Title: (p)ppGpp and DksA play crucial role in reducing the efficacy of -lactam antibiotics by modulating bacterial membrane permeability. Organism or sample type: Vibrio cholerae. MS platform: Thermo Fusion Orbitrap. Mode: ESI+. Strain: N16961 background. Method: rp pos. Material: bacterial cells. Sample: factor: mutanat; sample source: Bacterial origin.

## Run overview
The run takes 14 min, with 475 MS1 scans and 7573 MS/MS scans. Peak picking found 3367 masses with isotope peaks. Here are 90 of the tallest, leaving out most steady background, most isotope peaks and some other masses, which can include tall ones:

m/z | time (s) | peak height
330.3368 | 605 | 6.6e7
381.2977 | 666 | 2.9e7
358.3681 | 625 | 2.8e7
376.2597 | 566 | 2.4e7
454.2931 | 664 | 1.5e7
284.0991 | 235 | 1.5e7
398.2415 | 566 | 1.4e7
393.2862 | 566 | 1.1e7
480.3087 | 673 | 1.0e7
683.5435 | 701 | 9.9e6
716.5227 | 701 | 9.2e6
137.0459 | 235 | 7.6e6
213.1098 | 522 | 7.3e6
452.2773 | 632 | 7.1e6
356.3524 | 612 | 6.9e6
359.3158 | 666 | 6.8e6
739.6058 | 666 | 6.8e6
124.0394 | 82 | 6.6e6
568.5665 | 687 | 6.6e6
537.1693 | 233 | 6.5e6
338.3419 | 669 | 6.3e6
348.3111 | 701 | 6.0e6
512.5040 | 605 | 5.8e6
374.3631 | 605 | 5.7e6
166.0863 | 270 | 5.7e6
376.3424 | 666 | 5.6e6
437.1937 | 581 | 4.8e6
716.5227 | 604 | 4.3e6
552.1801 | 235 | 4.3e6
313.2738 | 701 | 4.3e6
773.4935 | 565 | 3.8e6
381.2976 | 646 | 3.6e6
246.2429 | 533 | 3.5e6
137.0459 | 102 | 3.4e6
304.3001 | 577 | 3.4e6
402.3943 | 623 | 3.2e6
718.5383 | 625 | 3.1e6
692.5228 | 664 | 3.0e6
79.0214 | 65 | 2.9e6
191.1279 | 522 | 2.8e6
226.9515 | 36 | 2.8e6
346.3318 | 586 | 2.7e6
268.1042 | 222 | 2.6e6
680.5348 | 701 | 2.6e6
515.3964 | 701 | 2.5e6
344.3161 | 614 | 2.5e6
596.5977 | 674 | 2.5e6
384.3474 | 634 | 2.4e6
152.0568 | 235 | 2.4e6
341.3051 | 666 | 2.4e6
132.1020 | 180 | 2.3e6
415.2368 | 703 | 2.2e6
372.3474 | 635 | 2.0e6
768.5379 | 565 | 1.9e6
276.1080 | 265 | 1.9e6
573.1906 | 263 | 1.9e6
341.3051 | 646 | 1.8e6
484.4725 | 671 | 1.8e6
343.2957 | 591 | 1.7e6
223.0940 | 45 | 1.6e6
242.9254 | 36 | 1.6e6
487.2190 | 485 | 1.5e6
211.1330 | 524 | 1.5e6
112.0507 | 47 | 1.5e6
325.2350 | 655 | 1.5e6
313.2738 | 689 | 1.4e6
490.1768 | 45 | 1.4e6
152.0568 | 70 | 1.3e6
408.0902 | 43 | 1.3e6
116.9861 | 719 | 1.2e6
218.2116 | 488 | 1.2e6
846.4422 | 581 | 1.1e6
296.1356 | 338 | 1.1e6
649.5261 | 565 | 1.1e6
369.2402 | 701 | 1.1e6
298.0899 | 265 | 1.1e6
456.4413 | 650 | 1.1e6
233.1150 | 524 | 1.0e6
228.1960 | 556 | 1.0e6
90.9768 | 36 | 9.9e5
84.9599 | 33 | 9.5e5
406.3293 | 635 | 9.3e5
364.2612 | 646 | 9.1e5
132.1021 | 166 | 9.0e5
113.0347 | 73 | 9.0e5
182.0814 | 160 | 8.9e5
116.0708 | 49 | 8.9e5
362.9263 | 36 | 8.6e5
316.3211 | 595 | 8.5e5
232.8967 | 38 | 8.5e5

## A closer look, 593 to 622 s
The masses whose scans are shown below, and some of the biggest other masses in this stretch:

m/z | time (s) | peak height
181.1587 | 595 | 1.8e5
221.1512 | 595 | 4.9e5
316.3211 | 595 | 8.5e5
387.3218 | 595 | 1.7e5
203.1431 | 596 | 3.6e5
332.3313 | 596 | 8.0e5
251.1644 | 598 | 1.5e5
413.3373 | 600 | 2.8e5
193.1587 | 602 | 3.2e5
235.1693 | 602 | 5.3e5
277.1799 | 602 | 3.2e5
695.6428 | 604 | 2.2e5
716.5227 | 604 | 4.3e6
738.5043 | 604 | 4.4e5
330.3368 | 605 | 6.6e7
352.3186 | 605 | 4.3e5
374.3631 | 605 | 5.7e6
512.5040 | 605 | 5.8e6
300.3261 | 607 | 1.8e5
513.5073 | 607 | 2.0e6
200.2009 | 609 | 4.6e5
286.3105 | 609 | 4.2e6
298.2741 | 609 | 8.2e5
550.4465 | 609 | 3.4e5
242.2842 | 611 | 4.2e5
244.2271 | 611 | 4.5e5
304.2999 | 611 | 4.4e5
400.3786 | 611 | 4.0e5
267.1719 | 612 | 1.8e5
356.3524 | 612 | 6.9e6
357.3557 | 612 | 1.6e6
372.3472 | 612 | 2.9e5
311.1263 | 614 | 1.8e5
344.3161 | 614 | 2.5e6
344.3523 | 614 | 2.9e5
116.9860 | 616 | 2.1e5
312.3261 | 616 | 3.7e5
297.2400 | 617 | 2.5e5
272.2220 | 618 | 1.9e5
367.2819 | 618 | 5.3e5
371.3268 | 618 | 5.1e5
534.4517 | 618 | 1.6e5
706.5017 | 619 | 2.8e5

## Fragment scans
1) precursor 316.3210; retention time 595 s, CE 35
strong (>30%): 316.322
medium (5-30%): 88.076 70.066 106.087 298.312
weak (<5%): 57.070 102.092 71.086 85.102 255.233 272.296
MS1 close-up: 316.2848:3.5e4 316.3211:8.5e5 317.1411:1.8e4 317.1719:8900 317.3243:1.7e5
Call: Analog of Lauryldiethanolamine (CCCCCCCCCCCCN(CCO)CCO); mass difference +42.0470, +C3H6. Likely C19H41NO2, observed as [M+H]+. Suggests C3H6 more (longer chain).
Peaks:
- 57.070 C4H9+
- 70.066 C4H8N+
- 71.086 C5H11+
- 85.102 C6H13+
- 88.076 C4H10NO+
- 102.092 C5H12NO+
- 106.087 C4H12NO2+
- 272.296 C17H38NO+ (loss of C2H4O)
- 298.312 C19H40NO+ (loss of H2O)
- 316.322 C19H42NO2+ (precursor)

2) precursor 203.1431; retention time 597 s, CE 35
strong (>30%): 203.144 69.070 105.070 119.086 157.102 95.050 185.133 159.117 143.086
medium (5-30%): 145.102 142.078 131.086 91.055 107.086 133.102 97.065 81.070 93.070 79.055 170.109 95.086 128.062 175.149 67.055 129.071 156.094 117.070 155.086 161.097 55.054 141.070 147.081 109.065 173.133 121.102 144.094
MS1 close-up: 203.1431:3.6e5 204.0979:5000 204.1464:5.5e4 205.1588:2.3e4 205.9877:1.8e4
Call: Composition C14H19O+; not identified further.
Peaks:
- 55.054 C4H7+
- 67.055 C5H7+
- 69.070 C5H9+
- 79.055 C6H7+
- 81.070 C6H9+
- 91.055 C7H7+
- 93.070 C7H9+
- 95.050 C6H7O+
- 95.086 C7H11+
- 97.065 C6H9O+
- 105.070 C8H9+ (loss of C6H10O)
- 107.086 C8H11+ (loss of C6H8O)
- 109.065 C7H9O+ (loss of C7H10)
- 117.070 C9H9+ (loss of C5H10O)
- 119.086 C9H11+ (loss of C5H8O)
- 121.102 C9H13+ (loss of C5H6O)
- 128.062 C10H8+•
- 129.071 C10H9+ (loss of C4H10O)
- 131.086 C10H11+ (loss of C4H8O)
- 133.102 C10H13+ (loss of C4H6O)
- 141.070 C11H9+
- 142.078 C11H10+•
- 143.086 C11H11+ (loss of C3H8O)
- 144.094 C11H12+•
- 145.102 C11H13+ (loss of C3H6O)
- 147.081 C10H11O+ (loss of C4H8)
- 155.086 C12H11+
- 156.094 C12H12+•
- 157.102 C12H13+ (loss of C2H6O)
- 159.117 C12H15+ (loss of C2H4O)
- 161.097 C11H13O+ (loss of C3H6)
- 170.109 C13H14+•
- 173.133 C13H17+ (loss of CH2O)
- 175.149 C13H19+ (loss of CO)
- 185.133 C14H17+ (loss of H2O)
- 203.144 C14H19O+ (precursor)

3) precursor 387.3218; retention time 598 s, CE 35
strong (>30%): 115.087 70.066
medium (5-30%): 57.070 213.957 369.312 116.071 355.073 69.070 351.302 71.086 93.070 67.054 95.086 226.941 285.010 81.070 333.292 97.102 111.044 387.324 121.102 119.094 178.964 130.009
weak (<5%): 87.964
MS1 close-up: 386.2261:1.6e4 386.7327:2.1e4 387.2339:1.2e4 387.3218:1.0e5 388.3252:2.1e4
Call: Composition C21H43N2O4+; not identified further.
Peaks:
- 57.070 C4H9+
- 67.054 C5H7+
- 69.070 C5H9+
- 70.066 C4H8N+
- 71.086 C5H11+
- 81.070 C6H9+
- 93.070 C7H9+
- 95.086 C7H11+
- 97.102 C7H13+
- 111.044 C6H7O2+
- 115.087 C5H11N2O+
- 116.071 C5H10NO2+
- 121.102 C9H13+
- 333.292 C21H37N2O+ (loss of 3 H2O)
- 351.302 C21H39N2O2+ (loss of 2 H2O)
- 369.312 C21H41N2O3+ (loss of H2O)
- 387.324 C21H43N2O4+ (precursor)

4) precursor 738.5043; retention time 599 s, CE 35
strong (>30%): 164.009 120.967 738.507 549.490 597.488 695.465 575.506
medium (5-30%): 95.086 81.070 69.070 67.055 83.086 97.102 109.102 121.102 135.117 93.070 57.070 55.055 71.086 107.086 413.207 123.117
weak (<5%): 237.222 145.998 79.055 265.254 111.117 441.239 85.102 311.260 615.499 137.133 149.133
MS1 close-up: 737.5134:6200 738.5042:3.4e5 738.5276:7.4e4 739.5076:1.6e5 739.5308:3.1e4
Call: C39H74NNaO8P+; most likely C39H74NO8P as [M+Na]+. No structure assigned. Class: Glycerophospholipids.
Peaks:
- 55.055 C4H7+
- 57.070 C4H9+
- 67.055 C5H7+
- 69.070 C5H9+
- 71.086 C5H11+
- 81.070 C6H9+
- 83.086 C6H11+
- 93.070 C7H9+
- 95.086 C7H11+
- 97.102 C7H13+
- 107.086 C8H11+
- 109.102 C8H13+
- 121.102 C9H13+
- 123.117 C9H15+
- 135.117 C10H15+
- 145.998 C2H6NNaO3P+
- 164.009 C2H8NNaO4P+
- 237.222 C16H29O+
- 549.490 C35H65O4+
- 575.506 C37H67O4+
- 597.488 C37H66NaO4+
- 695.465 C37H69NaO8P+ (loss of C2H5N)
- 738.507 C39H74NNaO8P+ (precursor)

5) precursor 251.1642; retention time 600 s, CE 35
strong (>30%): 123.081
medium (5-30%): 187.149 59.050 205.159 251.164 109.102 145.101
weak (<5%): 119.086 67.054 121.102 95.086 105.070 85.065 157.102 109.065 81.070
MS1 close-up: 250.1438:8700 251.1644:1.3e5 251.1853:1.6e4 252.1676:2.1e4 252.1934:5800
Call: Composition C15H23O3+; not identified further.
Peaks:
- 59.050 C3H7O+
- 109.102 C8H13+
- 123.081 C8H11O+
- 145.101 C11H13+
- 187.149 C14H19+ (loss of CH2O2 + H2O)
- 205.159 C14H21O+ (loss of CH2O2)
- 251.164 C15H23O3+ (precursor)

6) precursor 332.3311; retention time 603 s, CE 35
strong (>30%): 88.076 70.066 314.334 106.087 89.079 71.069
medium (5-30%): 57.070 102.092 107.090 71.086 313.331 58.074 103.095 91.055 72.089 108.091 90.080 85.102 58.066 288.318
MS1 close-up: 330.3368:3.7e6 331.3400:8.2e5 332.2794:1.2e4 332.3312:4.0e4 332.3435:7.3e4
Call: Composition C23H42N+; not identified further. A better scan would help confirm this. The spectrum may be mixed.

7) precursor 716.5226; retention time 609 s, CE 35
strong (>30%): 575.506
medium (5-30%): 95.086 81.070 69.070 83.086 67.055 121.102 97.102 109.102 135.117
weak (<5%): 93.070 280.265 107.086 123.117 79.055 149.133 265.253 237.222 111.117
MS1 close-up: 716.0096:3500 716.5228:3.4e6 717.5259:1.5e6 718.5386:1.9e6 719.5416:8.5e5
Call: Appears at about the same time as scan 4, and together they fit one molecule, C39H74NO8P, as [M+Na]+ there and [M+H]+ here. Fragments are those of a phosphatidylethanolamine. Mass fits PE 34:2, C39H74NO8P, as [M+H]+.
Peaks:
- 67.055 C5H7+
- 69.070 C5H9+
- 81.070 C6H9+
- 83.086 C6H11+
- 95.086 C7H11+
- 97.102 C7H13+
- 109.102 C8H13+
- 121.102 C9H13+
- 135.117 C10H15+
- 575.506 C37H67O4+

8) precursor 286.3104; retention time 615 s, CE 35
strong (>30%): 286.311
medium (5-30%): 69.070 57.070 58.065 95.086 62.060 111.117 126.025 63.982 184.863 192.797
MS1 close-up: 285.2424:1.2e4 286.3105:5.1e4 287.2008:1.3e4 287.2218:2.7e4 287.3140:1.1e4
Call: Best ion formula, uncertain: C18H40NO+.
Peaks:
- 57.070 C4H9+
- 58.065 C3H8N+
- 62.060 C2H8NO+
- 69.070 C5H9+
- 95.086 C7H11+
- 111.117 C8H15+
- 286.311 C18H40NO+ (precursor)

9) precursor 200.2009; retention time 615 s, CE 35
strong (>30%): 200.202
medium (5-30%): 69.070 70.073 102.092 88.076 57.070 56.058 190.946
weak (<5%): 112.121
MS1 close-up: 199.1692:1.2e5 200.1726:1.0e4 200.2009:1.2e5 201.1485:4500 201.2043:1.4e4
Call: [M+H]+ of C12H25NO; probably Dodecanamide, CCCCCCCCCCCC(N)=O or a near isomer.
Peaks:
- 57.070 C4H9+
- 69.070 C5H9+
- 88.076 C4H10NO+
- 102.092 C5H12NO+ (loss of C7H14)
- 200.202 C12H26NO+ (precursor)

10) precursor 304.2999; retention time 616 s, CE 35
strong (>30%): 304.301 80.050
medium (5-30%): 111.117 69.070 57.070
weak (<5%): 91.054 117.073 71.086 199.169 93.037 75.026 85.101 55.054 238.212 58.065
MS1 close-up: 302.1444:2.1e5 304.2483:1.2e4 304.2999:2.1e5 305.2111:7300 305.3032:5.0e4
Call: [M]+ of C21H38N; probably Cetylpyridinium, CCCCCCCCCCCCCCCC[n+]1ccccc1 or a near isomer. Class: Pyridines and derivatives.
Peaks:
- 57.070 C4H9+
- 69.070 C5H9+
- 71.086 C5H11+
- 80.050 C5H6N+
- 91.054 C7H7+
- 111.117 C8H15+
- 304.301 C21H38N+ (precursor)

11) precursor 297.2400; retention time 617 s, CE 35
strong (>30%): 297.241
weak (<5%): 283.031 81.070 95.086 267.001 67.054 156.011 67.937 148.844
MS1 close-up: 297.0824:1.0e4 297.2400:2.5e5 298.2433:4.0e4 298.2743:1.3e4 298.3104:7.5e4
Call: Likely siloxane background ion. A better scan would help confirm this.

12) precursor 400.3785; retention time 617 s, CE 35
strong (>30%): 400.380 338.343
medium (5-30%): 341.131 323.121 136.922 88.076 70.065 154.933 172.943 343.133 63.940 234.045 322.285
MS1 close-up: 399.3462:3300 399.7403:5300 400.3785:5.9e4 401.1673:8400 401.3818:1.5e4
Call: Best ion formula, uncertain: C24H50NO3+. A better scan would help confirm this.

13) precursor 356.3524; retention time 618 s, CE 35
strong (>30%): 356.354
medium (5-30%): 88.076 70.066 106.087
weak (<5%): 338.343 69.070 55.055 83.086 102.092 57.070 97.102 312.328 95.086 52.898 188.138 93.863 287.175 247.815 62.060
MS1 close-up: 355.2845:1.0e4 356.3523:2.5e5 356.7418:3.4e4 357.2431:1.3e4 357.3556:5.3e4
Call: [M+H]+ of C22H45NO2; probably n-oleyldiethanolamine, CCCCCCCCC=CCCCCCCCCN(CCO)CCO or a near isomer.
Peaks:
- 55.055 C4H7+
- 57.070 C4H9+
- 62.060 C2H8NO+
- 69.070 C5H9+
- 70.066 C4H8N+
- 83.086 C6H11+
- 88.076 C4H10NO+
- 95.086 C7H11+
- 97.102 C7H13+
- 102.092 C5H12NO+
- 106.087 C4H12NO2+
- 312.328 C20H42NO+ (loss of C2H4O)
- 338.343 C22H44NO+ (loss of H2O)
- 356.354 C22H46NO2+ (precursor)

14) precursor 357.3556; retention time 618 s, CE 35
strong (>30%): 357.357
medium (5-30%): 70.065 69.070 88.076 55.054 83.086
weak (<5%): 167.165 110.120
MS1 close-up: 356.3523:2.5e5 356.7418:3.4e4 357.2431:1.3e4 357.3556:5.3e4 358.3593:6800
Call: [M+H]+ of C22H45NO2; a weak lead is n-oleyldiethanolamine, CCCCCCCCC=CCCCCCCCCN(CCO)CCO or something close to it. What was isolated is the M+1 isotope of that ion. The spectrum may be mixed.

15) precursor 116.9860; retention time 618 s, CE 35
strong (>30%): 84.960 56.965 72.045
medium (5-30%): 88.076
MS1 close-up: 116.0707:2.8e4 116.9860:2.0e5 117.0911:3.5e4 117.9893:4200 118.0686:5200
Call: Likely inorganic or metal-containing ion. A better scan would help confirm this.

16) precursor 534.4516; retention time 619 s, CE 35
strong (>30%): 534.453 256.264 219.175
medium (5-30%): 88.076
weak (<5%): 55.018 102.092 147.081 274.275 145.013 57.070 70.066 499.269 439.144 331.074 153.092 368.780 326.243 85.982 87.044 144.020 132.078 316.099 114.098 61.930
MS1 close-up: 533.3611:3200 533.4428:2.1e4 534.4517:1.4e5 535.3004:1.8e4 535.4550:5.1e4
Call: Best ion formula, uncertain: C33H60NO4+.
Candidates for C33H59NO4 [M+H]+, with the chance of each:
- CCCCCCCCCCCCN(CCO)CCOC(=O)CCc1cc(C(C)(C)C)c(O)c(C(C)(C)C)c1 (in silico) 0.13
- something else 0.87
Peaks:
- 55.018 C3H3O+
- 88.076 C4H10NO+
- 102.092 C5H12NO+
- 147.081 C10H11O+
- 219.175 C15H23O+
- 256.264 C16H34NO+
- 274.275 C16H36NO2+
- 534.453 C33H60NO4+ (precursor)

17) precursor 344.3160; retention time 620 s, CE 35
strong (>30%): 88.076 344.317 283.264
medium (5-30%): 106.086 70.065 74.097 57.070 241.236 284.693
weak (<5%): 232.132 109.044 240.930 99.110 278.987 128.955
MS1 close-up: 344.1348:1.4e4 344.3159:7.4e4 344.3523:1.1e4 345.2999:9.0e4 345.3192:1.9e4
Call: [M+H]+ of C20H41NO3; a weak lead is N,N-bis(2-hydroxyethyl)hexadecanamide, CCCCCCCCCCCCCCCC(=O)N(CCO)CCO or something close to it. Class: Fatty Acyls.
Peaks:
- 57.070 C4H9+
- 70.065 C4H8N+
- 74.097 C4H12N+
- 88.076 C4H10NO+
- 106.086 C4H12NO2+
- 283.264 C18H35O2+ (loss of C2H7NO)
- 344.317 C20H42NO3+ (precursor)

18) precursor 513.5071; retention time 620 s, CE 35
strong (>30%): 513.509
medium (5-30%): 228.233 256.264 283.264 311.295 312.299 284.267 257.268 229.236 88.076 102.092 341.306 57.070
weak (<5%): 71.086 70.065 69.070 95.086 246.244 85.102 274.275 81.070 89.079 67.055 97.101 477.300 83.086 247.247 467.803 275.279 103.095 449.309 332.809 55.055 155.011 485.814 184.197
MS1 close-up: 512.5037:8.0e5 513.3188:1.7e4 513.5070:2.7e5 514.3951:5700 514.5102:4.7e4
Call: Composition C32H66NO3+; not identified further. What was isolated is the M+1 isotope of that ion.

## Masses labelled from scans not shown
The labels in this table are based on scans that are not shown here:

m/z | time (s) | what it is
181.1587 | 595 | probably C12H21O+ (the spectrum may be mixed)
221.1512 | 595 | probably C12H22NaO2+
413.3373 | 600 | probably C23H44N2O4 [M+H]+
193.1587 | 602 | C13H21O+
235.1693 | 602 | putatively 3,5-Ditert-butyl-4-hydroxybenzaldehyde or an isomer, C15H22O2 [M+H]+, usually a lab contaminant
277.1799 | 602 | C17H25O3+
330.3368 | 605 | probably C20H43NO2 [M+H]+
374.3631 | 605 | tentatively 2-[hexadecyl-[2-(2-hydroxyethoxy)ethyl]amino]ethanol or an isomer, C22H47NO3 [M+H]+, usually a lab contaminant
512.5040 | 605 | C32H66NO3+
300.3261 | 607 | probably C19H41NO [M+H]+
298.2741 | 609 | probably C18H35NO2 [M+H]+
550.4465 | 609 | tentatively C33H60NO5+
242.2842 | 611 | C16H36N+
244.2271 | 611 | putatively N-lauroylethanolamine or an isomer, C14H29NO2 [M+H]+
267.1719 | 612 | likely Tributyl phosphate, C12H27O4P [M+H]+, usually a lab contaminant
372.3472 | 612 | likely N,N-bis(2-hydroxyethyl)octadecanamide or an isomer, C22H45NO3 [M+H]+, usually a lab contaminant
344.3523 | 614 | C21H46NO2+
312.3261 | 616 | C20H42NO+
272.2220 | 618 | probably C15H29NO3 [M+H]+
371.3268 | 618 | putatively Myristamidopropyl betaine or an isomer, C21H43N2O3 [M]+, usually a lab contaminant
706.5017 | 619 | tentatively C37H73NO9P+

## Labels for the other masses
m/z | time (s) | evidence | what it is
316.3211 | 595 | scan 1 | probably C19H41NO2 [M+H]+
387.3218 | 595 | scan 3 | C21H43N2O4+
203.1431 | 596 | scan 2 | C14H19O+
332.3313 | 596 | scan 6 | probably C23H42N+ (the spectrum may be mixed)
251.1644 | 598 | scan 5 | C15H23O3+
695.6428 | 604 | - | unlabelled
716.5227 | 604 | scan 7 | PE 34:2, C39H74NO8P [M+H]+
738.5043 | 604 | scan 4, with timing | probably [M+Na]+ of the molecule that gives 716.5227 (PE 34:2)
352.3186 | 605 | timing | probably [M+Na]+ of the molecule that gives 330.3368 (C20H43NO2)
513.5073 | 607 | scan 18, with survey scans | probably an isotope peak of 512.5040
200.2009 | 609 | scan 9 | likely Dodecanamide or an isomer, C12H25NO [M+H]+, usually a lab contaminant
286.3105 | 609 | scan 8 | tentatively C18H40NO+
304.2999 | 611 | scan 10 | likely Cetylpyridinium or an isomer, C21H38N [M]+, usually a lab contaminant
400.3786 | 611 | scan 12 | tentatively C24H50NO3+
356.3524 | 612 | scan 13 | likely n-oleyldiethanolamine or an isomer, C22H45NO2 [M+H]+, usually a lab contaminant
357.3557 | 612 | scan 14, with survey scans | probably an isotope peak of 356.3524
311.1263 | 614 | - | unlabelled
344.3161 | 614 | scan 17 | tentatively N,N-bis(2-hydroxyethyl)hexadecanamide or an isomer, C20H41NO3 [M+H]+, usually a lab contaminant
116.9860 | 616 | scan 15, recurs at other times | probably an inorganic or metal-containing ion (perhaps background, or a peak's tail)
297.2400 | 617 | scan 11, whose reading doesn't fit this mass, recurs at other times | unlabelled (perhaps background, or a peak's tail)
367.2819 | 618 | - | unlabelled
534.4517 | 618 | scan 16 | tentatively C33H60NO4+

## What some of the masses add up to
- At 604 s, 2 masses probably come from one molecule, PE 34:2 (C39H74NO8P): 716.5227 [M+H]+ and 738.5043 [M+Na]+.
- At 605 s, 2 masses probably come from one molecule, C20H43NO2: 330.3368 [M+H]+ and 352.3186 [M+Na]+.